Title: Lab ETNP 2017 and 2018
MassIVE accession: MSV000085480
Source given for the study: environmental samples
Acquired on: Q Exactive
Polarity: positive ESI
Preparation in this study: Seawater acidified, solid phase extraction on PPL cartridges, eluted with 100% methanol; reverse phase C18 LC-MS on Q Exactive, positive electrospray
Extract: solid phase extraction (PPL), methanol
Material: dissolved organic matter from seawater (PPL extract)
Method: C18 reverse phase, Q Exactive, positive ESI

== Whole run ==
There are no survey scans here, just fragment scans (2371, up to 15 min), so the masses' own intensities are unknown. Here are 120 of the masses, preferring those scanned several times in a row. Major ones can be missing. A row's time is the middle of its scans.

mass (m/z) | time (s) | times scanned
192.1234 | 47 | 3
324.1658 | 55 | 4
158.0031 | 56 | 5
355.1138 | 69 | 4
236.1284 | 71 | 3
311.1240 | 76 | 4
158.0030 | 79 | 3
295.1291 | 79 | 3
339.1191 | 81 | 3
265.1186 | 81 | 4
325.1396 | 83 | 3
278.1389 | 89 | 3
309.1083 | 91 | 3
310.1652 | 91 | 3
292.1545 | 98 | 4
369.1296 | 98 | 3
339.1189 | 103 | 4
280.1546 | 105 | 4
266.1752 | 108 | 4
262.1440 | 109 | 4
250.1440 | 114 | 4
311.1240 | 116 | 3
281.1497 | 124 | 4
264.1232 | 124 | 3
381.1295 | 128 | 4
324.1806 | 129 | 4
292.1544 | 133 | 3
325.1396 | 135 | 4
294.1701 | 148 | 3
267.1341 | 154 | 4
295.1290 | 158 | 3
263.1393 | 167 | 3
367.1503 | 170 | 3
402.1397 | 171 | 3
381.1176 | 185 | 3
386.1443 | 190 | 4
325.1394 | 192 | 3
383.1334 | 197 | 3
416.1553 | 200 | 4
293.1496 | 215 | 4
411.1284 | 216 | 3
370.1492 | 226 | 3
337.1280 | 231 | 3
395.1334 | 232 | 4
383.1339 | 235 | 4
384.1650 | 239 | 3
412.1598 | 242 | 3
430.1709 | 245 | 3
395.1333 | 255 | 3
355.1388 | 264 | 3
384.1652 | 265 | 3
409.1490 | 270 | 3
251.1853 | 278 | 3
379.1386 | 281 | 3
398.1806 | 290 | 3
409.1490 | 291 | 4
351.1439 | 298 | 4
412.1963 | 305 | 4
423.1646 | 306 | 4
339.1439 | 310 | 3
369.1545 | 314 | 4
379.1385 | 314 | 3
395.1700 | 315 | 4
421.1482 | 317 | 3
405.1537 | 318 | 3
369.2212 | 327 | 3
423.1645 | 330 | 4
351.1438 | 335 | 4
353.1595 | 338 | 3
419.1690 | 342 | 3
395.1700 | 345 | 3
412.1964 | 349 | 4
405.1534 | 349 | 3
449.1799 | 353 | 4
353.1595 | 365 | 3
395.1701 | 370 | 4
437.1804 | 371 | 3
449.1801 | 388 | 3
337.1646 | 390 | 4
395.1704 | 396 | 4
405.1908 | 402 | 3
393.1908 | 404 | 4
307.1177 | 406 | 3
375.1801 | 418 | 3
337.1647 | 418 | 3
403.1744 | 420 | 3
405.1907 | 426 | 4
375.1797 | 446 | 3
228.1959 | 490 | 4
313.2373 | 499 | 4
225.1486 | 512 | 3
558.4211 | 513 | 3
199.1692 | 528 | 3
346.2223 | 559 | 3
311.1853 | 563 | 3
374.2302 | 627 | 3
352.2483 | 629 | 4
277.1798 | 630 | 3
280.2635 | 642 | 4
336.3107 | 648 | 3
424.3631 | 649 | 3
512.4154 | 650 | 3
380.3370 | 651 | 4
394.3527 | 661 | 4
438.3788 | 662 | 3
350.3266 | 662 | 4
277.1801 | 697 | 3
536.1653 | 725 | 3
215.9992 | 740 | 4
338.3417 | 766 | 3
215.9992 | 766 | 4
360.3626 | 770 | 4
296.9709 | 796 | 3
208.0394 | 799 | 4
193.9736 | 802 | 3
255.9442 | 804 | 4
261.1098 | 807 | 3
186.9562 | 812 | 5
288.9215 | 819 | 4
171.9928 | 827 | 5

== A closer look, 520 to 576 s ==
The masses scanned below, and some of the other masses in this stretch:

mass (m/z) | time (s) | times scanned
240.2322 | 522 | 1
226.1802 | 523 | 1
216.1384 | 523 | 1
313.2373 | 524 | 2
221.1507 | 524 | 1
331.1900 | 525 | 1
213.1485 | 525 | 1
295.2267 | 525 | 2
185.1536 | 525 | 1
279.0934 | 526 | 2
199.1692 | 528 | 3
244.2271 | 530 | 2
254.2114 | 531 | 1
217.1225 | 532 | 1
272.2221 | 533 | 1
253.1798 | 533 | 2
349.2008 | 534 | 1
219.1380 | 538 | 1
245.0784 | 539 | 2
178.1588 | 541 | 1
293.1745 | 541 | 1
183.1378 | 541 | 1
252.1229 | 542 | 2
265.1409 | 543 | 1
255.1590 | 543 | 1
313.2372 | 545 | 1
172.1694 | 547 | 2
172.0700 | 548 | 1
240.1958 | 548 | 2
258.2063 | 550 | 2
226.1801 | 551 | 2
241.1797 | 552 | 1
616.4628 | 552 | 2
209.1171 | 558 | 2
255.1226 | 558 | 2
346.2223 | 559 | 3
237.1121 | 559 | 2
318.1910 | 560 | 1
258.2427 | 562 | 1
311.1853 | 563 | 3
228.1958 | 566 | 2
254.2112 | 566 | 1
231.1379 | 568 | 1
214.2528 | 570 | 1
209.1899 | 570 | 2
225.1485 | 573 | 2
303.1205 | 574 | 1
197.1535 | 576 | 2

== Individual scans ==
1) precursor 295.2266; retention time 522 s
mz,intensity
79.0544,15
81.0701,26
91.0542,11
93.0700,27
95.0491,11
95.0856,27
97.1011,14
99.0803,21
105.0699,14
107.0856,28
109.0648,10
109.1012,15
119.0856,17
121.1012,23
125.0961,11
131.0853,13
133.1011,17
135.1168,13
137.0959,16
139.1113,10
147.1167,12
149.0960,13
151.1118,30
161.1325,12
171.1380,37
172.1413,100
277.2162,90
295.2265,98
Ion formula C18H31O3+; adduct and structure open.
Assigned peaks: 79.0544 = C6H7+ | 81.0701 = C6H9+ | 91.0542 = C7H7+ | 93.0700 = C7H9+ | 95.0491 = C6H7O+ | 95.0856 = C7H11+ | 97.1011 = C7H13+ | 99.0803 = C6H11O+ | 105.0699 = C8H9+ | 107.0856 = C8H11+ | 109.0648 = C7H9O+ | 109.1012 = C8H13+ | 119.0856 = C9H11+ | 121.1012 = C9H13+ | 125.0961 = C8H13O+ | 131.0853 = C10H11+ | 133.1011 = C10H13+ | 135.1168 = C10H15+ | 137.0959 = C9H13O+ | 139.1113 = C9H15O+ | 147.1167 = C11H15+ | 149.0960 = C10H13O+ | 151.1118 = C10H15O+ | 161.1325 = C12H17+ | 171.1380 = C10H19O2+ | 277.2162 = C18H29O2+ (loss of H2O) | 295.2265 = C18H31O3+ (precursor)

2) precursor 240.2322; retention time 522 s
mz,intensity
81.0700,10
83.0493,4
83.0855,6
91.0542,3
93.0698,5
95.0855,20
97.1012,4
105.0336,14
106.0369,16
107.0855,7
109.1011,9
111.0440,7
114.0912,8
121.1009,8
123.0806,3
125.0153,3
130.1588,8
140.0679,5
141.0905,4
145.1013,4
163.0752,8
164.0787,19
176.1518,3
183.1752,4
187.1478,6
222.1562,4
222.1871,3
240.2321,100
Ion formula C15H30NO+; adduct and structure open. A better scan would help confirm this.

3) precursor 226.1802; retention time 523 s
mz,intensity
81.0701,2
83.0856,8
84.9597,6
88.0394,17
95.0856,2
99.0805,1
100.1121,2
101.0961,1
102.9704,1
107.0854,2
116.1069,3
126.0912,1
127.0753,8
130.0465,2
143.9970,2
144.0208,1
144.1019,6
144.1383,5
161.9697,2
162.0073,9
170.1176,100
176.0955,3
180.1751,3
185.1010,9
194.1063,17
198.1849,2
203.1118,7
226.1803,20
C13H24NO2+; most likely C13H23NO2 as [M+H]+. No structure assigned.
Assigned peaks: 83.0856 = C6H11+ | 88.0394 = C3H6NO2+ | 127.0753 = C7H11O2+ (loss of C6H13N) | 144.1019 = C7H14NO2+ (loss of C6H10) | 144.1383 = C8H18NO+ (loss of C5H6O) | 170.1176 = C9H16NO2+ (loss of C4H8) | 226.1803 = C13H24NO2+ (precursor)

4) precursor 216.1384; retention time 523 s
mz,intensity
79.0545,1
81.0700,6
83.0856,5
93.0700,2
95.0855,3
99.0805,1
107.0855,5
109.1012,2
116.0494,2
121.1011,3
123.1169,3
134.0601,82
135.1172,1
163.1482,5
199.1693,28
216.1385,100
C14H18NO+; most likely C14H17NO as [M+H]+. No structure assigned.
Possible structures for C14H17NO [M+H]+ (probability): 2-cyclohexyl-3H-isoindol-1-one, O=C1c2ccccc2CN1C1CCCCC1: 0.49 | something else: 0.51
Assigned peaks: 81.0700 = C6H9+ | 83.0856 = C6H11+ | 107.0855 = C8H11+ | 134.0601 = C8H8NO+ (loss of C6H10) | 216.1385 = C14H18NO+ (precursor)

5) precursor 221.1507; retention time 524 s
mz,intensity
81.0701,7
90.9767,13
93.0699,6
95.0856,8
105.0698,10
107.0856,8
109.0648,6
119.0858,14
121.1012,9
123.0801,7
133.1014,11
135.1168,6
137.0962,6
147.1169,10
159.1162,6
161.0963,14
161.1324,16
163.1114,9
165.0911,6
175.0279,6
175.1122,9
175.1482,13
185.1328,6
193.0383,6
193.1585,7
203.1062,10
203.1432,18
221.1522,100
Ion formula C14H21O2+; adduct and structure open.
Assigned peaks: 81.0701 = C6H9+ | 93.0699 = C7H9+ | 95.0856 = C7H11+ | 105.0698 = C8H9+ | 107.0856 = C8H11+ | 109.0648 = C7H9O+ | 119.0858 = C9H11+ | 121.1012 = C9H13+ | 123.0801 = C8H11O+ (loss of C6H10O) | 133.1014 = C10H13+ (loss of C4H8O2) | 135.1168 = C10H15+ (loss of C4H6O2) | 137.0962 = C9H13O+ (loss of C5H8O) | 147.1169 = C11H15+ (loss of C3H6O2) | 159.1162 = C12H15+ (loss of C2H6O2) | 161.0963 = C11H13O+ (loss of C3H8O) | 161.1324 = C12H17+ (loss of C2H4O2) | 163.1114 = C11H15O+ (loss of C3H6O) | 165.0911 = C10H13O2+ (loss of C4H8) | 175.1122 = C12H15O+ (loss of C2H6O) | 175.1482 = C13H19+ (loss of CH2O2) | 185.1328 = C14H17+ (loss of 2 H2O) | 193.1585 = C13H21O+ (loss of CO) | 203.1432 = C14H19O+ (loss of H2O) | 221.1522 = C14H21O2+ (precursor)

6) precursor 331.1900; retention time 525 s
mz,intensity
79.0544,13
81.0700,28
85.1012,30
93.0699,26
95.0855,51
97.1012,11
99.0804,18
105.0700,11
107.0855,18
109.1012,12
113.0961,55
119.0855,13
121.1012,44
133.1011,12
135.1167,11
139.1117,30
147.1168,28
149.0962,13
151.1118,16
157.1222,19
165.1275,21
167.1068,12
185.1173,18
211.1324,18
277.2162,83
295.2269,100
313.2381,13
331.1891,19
Ion formula C20H27O4+; adduct and structure open.
Assigned peaks: 79.0544 = C6H7+ | 81.0700 = C6H9+ | 85.1012 = C6H13+ | 93.0699 = C7H9+ | 95.0855 = C7H11+ | 97.1012 = C7H13+ | 99.0804 = C6H11O+ | 105.0700 = C8H9+ | 107.0855 = C8H11+ | 109.1012 = C8H13+ | 113.0961 = C7H13O+ | 119.0855 = C9H11+ | 121.1012 = C9H13+ | 133.1011 = C10H13+ | 135.1167 = C10H15+ | 139.1117 = C9H15O+ | 147.1168 = C11H15+ | 149.0962 = C10H13O+ | 151.1118 = C10H15O+ | 157.1222 = C9H17O2+ | 165.1275 = C11H17O+ | 167.1068 = C10H15O2+ | 185.1173 = C10H17O3+ | 211.1324 = C12H19O3+ | 331.1891 = C20H27O4+ (precursor)

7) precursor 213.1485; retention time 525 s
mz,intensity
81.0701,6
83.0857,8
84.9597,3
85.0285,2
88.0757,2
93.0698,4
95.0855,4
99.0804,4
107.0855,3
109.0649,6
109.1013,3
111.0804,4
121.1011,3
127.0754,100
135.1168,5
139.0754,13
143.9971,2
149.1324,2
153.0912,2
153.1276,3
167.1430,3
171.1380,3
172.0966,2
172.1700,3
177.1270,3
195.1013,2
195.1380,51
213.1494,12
Ion formula C12H21O3+; adduct and structure open.
Assigned peaks: 81.0701 = C6H9+ | 83.0857 = C6H11+ | 109.0649 = C7H9O+ | 111.0804 = C7H11O+ | 127.0754 = C7H11O2+ (loss of C5H10O) | 135.1168 = C10H15+ (loss of C2H6O3) | 139.0754 = C8H11O2+ (loss of C4H10O) | 195.1380 = C12H19O2+ (loss of H2O) | 213.1494 = C12H21O3+ (precursor)

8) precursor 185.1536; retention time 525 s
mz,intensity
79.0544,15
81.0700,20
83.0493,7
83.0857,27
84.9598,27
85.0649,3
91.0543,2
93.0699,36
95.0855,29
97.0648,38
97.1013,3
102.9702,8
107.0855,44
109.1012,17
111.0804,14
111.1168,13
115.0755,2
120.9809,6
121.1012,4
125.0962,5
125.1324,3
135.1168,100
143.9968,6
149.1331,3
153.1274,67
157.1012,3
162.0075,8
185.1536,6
C11H21O2+; most likely C11H20O2 as [M+H]+. No structure assigned.
Assigned peaks: 79.0544 = C6H7+ | 81.0700 = C6H9+ | 83.0493 = C5H7O+ | 83.0857 = C6H11+ | 93.0699 = C7H9+ | 95.0855 = C7H11+ (loss of C4H10O2) | 97.0648 = C6H9O+ (loss of C5H12O) | 107.0855 = C8H11+ | 109.1012 = C8H13+ (loss of C3H8O2) | 111.0804 = C7H11O+ (loss of C4H10O) | 111.1168 = C8H15+ (loss of C3H6O2) | 121.1012 = C9H13+ | 125.0962 = C8H13O+ (loss of C3H8O) | 135.1168 = C10H15+ | 153.1274 = C10H17O+ (loss of CH4O) | 185.1536 = C11H21O2+ (precursor)

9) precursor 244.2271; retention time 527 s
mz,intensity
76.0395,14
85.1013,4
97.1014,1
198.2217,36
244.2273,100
Tentatively 2-(dodecylamino)acetic acid, CCCCCCCCCCCCNCC(=O)O or a related isomer (C14H29NO2, [M+H]+). Class: Carboxylic acids and derivatives.
Assigned peaks: 76.0395 = C2H6NO2+ | 85.1013 = C6H13+ | 198.2217 = C13H28N+ (loss of CH2O2) | 244.2273 = C14H30NO2+ (precursor)

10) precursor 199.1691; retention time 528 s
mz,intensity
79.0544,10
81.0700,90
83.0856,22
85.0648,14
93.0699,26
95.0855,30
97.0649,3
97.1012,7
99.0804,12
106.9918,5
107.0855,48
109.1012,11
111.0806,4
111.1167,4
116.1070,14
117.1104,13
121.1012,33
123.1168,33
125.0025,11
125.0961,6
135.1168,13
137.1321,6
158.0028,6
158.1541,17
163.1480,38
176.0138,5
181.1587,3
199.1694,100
Ion formula C12H23O2+; adduct and structure open.
Assigned peaks: 79.0544 = C6H7+ | 81.0700 = C6H9+ | 83.0856 = C6H11+ | 85.0648 = C5H9O+ | 93.0699 = C7H9+ | 95.0855 = C7H11+ | 97.1012 = C7H13+ | 99.0804 = C6H11O+ | 107.0855 = C8H11+ | 109.1012 = C8H13+ (loss of C4H10O2) | 111.0806 = C7H11O+ (loss of C5H12O) | 111.1167 = C8H15+ (loss of C4H8O2) | 121.1012 = C9H13+ | 123.1168 = C9H15+ (loss of C3H8O2) | 125.0961 = C8H13O+ (loss of C4H10O) | 135.1168 = C10H15+ | 137.1321 = C10H17+ (loss of C2H6O2) | 163.1480 = C12H19+ (loss of 2 H2O) | 199.1694 = C12H23O2+ (precursor)

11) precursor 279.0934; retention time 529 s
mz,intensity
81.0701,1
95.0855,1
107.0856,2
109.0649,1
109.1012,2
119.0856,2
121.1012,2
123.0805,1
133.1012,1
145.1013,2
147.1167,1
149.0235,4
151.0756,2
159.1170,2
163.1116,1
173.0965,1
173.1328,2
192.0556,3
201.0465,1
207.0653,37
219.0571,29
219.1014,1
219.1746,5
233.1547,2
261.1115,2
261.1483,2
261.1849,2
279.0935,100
Best ion formula, uncertain: C18H16OP+. A better scan would help confirm this.

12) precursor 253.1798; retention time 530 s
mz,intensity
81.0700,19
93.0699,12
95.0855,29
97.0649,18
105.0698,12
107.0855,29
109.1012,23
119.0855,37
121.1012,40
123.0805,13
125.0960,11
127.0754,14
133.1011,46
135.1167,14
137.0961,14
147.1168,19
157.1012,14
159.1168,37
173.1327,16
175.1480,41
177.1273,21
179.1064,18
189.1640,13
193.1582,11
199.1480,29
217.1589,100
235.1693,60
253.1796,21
C15H25O3+; most likely C15H24O3 as [M+H]+. No structure assigned.
Assigned peaks: 81.0700 = C6H9+ | 93.0699 = C7H9+ | 95.0855 = C7H11+ | 97.0649 = C6H9O+ | 105.0698 = C8H9+ | 107.0855 = C8H11+ | 109.1012 = C8H13+ | 119.0855 = C9H11+ | 121.1012 = C9H13+ | 123.0805 = C8H11O+ | 125.0960 = C8H13O+ | 127.0754 = C7H11O2+ | 133.1011 = C10H13+ | 135.1167 = C10H15+ | 137.0961 = C9H13O+ | 147.1168 = C11H15+ | 157.1012 = C12H13+ | 159.1168 = C12H15+ | 173.1327 = C13H17+ | 175.1480 = C13H19+ (loss of C2H6O3) | 177.1273 = C12H17O+ (loss of C3H8O2) | 179.1064 = C11H15O2+ (loss of C4H10O) | 189.1640 = C14H21+ (loss of CH2O2 + H2O) | 193.1582 = C13H21O+ (loss of C2H4O2) | 199.1480 = C15H19+ (loss of 3 H2O) | 217.1589 = C15H21O+ (loss of 2 H2O) | 235.1693 = C15H23O2+ (loss of H2O) | 253.1796 = C15H25O3+ (precursor)

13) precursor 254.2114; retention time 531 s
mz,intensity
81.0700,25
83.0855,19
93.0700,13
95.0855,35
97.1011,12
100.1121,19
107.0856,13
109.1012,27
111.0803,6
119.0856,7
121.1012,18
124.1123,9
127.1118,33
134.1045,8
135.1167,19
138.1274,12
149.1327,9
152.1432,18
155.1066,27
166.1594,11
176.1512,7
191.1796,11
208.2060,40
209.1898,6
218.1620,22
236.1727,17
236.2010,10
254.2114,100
Ion formula C15H28NO2+; adduct and structure open.
Assigned peaks: 81.0700 = C6H9+ | 83.0855 = C6H11+ | 93.0700 = C7H9+ | 95.0855 = C7H11+ | 97.1011 = C7H13+ | 100.1121 = C6H14N+ | 107.0856 = C8H11+ | 109.1012 = C8H13+ | 111.0803 = C7H11O+ | 119.0856 = C9H11+ | 121.1012 = C9H13+ | 124.1123 = C8H14N+ | 127.1118 = C8H15O+ | 135.1167 = C10H15+ | 138.1274 = C9H16N+ | 149.1327 = C11H17+ | 152.1432 = C10H18N+ | 155.1066 = C9H15O2+ (loss of C6H13N) | 166.1594 = C11H20N+ (loss of C4H8O2) | 191.1796 = C14H23+ (loss of CH5NO2) | 208.2060 = C14H26N+ (loss of CH2O2) | 209.1898 = C14H25O+ (loss of CH3NO) | 236.2010 = C15H26NO+ (loss of H2O) | 254.2114 = C15H28NO2+ (precursor)

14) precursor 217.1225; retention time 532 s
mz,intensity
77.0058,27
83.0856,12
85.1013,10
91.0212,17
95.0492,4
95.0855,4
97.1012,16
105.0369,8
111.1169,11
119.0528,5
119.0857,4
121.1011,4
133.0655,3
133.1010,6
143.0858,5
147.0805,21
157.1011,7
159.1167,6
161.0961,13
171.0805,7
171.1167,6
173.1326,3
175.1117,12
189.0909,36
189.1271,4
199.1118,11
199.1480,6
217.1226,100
Ion formula C14H17O2+; adduct and structure open.
Assigned peaks: 83.0856 = C6H11+ | 85.1013 = C6H13+ | 95.0492 = C6H7O+ | 95.0855 = C7H11+ | 97.1012 = C7H13+ | 119.0857 = C9H11+ (loss of C5H6O2) | 121.1011 = C9H13+ (loss of C5H4O2) | 133.0655 = C9H9O+ (loss of C5H8O) | 133.1010 = C10H13+ (loss of C4H4O2) | 143.0858 = C11H11+ (loss of C3H6O2) | 147.0805 = C10H11O+ (loss of C4H6O) | 157.1011 = C12H13+ (loss of C2H4O2) | 159.1167 = C12H15+ (loss of C2H2O2) | 161.0961 = C11H13O+ (loss of C3H4O) | 171.0805 = C12H11O+ (loss of C2H6O) | 171.1167 = C13H15+ (loss of CH2O2) | 173.1326 = C13H17+ (loss of CO2) | 175.1117 = C12H15O+ (loss of C2H2O) | 189.0909 = C12H13O2+ (loss of C2H4) | 189.1271 = C13H17O+ (loss of CO) | 199.1118 = C14H15O+ (loss of H2O) | 217.1226 = C14H17O2+ (precursor)

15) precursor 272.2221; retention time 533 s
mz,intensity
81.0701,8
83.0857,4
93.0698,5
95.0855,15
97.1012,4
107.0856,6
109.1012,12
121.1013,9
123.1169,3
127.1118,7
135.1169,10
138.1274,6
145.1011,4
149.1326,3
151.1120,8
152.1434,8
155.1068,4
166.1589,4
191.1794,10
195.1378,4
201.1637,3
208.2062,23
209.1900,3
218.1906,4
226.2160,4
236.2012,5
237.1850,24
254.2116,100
C15H30NO3+; most likely C15H29NO3 as [M+H]+. No structure assigned.
Possible structures for C15H29NO3 [M+H]+ (probability): 15-amino-15-oxopentadecanoic acid, NC(=O)CCCCCCCCCCCCCC(=O)O (in silico): 0.16 | something else: 0.84
Assigned peaks: 81.0701 = C6H9+ | 93.0698 = C7H9+ | 95.0855 = C7H11+ | 97.1012 = C7H13+ | 107.0856 = C8H11+ | 109.1012 = C8H13+ | 121.1013 = C9H13+ | 127.1118 = C8H15O+ | 135.1169 = C10H15+ | 138.1274 = C9H16N+ | 145.1011 = C11H13+ | 152.1434 = C10H18N+ | 155.1068 = C9H15O2+ | 166.1589 = C11H20N+ | 191.1794 = C14H23+ | 208.2062 = C14H26N+ (loss of CH2O2 + H2O) | 236.2012 = C15H26NO+ (loss of 2 H2O) | 237.1850 = C15H25O2+ (loss of H2O + NH3) | 254.2116 = C15H28NO2+ (loss of H2O)

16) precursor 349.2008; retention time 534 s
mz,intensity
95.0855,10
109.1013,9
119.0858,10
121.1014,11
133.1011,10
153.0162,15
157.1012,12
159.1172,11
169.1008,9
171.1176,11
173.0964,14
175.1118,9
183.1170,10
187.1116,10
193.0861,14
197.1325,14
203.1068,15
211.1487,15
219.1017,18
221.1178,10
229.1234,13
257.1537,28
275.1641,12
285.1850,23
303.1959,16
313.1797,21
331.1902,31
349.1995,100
C20H29O5+; most likely C20H28O5 as [M+H]+. No structure assigned.
Assigned peaks: 95.0855 = C7H11+ | 109.1013 = C8H13+ | 119.0858 = C9H11+ | 121.1014 = C9H13+ | 133.1011 = C10H13+ | 157.1012 = C12H13+ | 159.1172 = C12H15+ | 169.1008 = C13H13+ | 171.1176 = C13H15+ | 173.0964 = C12H13O+ | 175.1118 = C12H15O+ | 183.1170 = C14H15+ | 187.1116 = C13H15O+ | 193.0861 = C11H13O3+ | 197.1325 = C15H17+ | 203.1068 = C13H15O2+ | 211.1487 = C16H19+ | 219.1017 = C13H15O3+ | 221.1178 = C13H17O3+ | 257.1537 = C17H21O2+ (loss of C3H8O3) | 275.1641 = C17H23O3+ (loss of C3H6O2) | 285.1850 = C19H25O2+ (loss of CH2O2 + H2O) | 303.1959 = C19H27O3+ (loss of CH2O2) | 313.1797 = C20H25O3+ (loss of 2 H2O) | 331.1902 = C20H27O4+ (loss of H2O) | 349.1995 = C20H29O5+ (precursor)

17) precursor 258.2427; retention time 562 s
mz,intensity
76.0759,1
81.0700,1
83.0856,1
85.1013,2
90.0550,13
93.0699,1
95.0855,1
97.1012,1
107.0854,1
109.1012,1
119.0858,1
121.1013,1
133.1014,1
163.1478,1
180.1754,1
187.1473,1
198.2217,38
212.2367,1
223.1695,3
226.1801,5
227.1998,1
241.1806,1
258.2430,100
C15H32NO2+; most likely C15H31NO2 as [M+H]+. No structure assigned. Class: Carboxylic acids and derivatives.
Possible structures for C15H31NO2 [M+H]+ (probability): 3-(dodecylamino)propanoic acid, CCCCCCCCCCCCNCCC(=O)O: 0.51 | something else: 0.49
Assigned peaks: 85.1013 = C6H13+ | 90.0550 = C3H8NO2+ | 198.2217 = C13H28N+ (loss of C2H4O2) | 258.2430 = C15H32NO2+ (precursor)

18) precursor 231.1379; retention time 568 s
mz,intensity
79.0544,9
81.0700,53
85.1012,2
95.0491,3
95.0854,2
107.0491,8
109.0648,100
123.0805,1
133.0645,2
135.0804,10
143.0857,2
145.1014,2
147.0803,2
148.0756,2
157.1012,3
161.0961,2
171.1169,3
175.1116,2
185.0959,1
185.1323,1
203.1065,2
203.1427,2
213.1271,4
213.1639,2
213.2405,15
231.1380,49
Ion formula C15H19O2+; adduct and structure open.
Assigned peaks: 79.0544 = C6H7+ | 81.0700 = C6H9+ | 107.0491 = C7H7O+ | 109.0648 = C7H9O+ | 135.0804 = C9H11O+ (loss of C6H8O) | 213.1271 = C15H17O+ (loss of H2O) | 231.1380 = C15H19O2+ (precursor)

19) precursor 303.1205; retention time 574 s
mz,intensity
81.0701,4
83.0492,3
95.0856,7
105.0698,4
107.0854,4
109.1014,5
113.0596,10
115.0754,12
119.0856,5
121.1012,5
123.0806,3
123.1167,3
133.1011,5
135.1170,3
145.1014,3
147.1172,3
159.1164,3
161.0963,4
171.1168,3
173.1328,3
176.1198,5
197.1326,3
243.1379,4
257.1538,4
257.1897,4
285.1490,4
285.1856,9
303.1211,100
C15H20NaO5+; most likely C15H20O5 as [M+Na]+. No structure assigned.
Assigned peaks: 81.0701 = C6H9+ | 83.0492 = C5H7O+ | 95.0856 = C7H11+ | 105.0698 = C8H9+ | 107.0854 = C8H11+ | 109.1014 = C8H13+ | 113.0596 = C6H9O2+ | 115.0754 = C6H11O2+ | 119.0856 = C9H11+ | 121.1012 = C9H13+ | 123.0806 = C8H11O+ | 123.1167 = C9H15+ | 133.1011 = C10H13+ | 135.1170 = C10H15+ | 145.1014 = C11H13+ | 147.1172 = C11H15+ | 159.1164 = C12H15+ | 161.0963 = C11H13O+ | 171.1168 = C13H15+ | 173.1328 = C13H17+ | 176.1198 = C12H16O+• | 303.1211 = C15H20NaO5+ (precursor)

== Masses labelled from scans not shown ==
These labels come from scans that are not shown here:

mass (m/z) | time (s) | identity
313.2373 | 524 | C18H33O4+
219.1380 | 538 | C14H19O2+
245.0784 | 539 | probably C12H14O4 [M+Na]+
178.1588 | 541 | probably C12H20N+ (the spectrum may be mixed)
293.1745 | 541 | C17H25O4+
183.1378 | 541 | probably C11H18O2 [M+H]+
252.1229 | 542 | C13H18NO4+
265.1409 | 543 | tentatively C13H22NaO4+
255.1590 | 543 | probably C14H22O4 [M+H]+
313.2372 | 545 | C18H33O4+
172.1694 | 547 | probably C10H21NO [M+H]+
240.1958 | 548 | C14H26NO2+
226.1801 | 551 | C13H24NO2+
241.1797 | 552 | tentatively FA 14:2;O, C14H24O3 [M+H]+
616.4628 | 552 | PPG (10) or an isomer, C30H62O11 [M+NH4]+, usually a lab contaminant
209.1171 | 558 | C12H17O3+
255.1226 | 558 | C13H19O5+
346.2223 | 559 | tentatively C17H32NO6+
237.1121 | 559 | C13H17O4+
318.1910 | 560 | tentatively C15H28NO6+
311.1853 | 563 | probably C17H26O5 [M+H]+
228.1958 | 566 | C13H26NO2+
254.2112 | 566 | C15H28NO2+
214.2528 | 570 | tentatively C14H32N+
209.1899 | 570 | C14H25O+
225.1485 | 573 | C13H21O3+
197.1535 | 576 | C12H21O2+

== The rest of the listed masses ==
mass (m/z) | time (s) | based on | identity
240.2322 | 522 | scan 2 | probably C15H30NO+
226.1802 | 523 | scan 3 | probably C13H23NO2 [M+H]+
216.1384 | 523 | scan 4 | probably C14H17NO [M+H]+
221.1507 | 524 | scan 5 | C14H21O2+
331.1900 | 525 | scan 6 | C20H27O4+
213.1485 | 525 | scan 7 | C12H21O3+
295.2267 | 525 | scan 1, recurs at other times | C18H31O3+ (perhaps background, or a peak's tail)
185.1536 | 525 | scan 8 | probably C11H20O2 [M+H]+
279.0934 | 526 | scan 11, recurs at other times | tentatively C18H16OP+ (perhaps background, or a peak's tail)
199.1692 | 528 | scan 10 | C12H23O2+
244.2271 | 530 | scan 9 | tentatively 2-(dodecylamino)acetic acid or an isomer, C14H29NO2 [M+H]+, usually a lab contaminant
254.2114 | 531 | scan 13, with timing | probably [M+H-H2O]+ of the molecule that gives 272.2221 (C15H29NO3)
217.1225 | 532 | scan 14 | C14H17O2+
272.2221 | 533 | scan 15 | probably C15H29NO3 [M+H]+
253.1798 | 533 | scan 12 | probably C15H24O3 [M+H]+
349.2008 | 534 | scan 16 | probably C20H28O5 [M+H]+
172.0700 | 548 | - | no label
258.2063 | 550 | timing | probably [M+NH4]+ of the molecule that gives 241.1797 (tentatively FA 14:2;O)
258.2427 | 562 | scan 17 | probably C15H31NO2 [M+H]+
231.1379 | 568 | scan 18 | C15H19O2+
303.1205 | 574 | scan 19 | probably C15H20O5 [M+Na]+

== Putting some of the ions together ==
- At 533 s, 2 masses probably come from one molecule, C15H29NO3: 272.2221 [M+H]+ and 254.2114 [M+H-H2O]+.
- At 552 s, 2 masses probably come from one molecule, tentatively FA 14:2;O (C14H24O3): 241.1797 [M+H]+ and 258.2063 [M+NH4]+.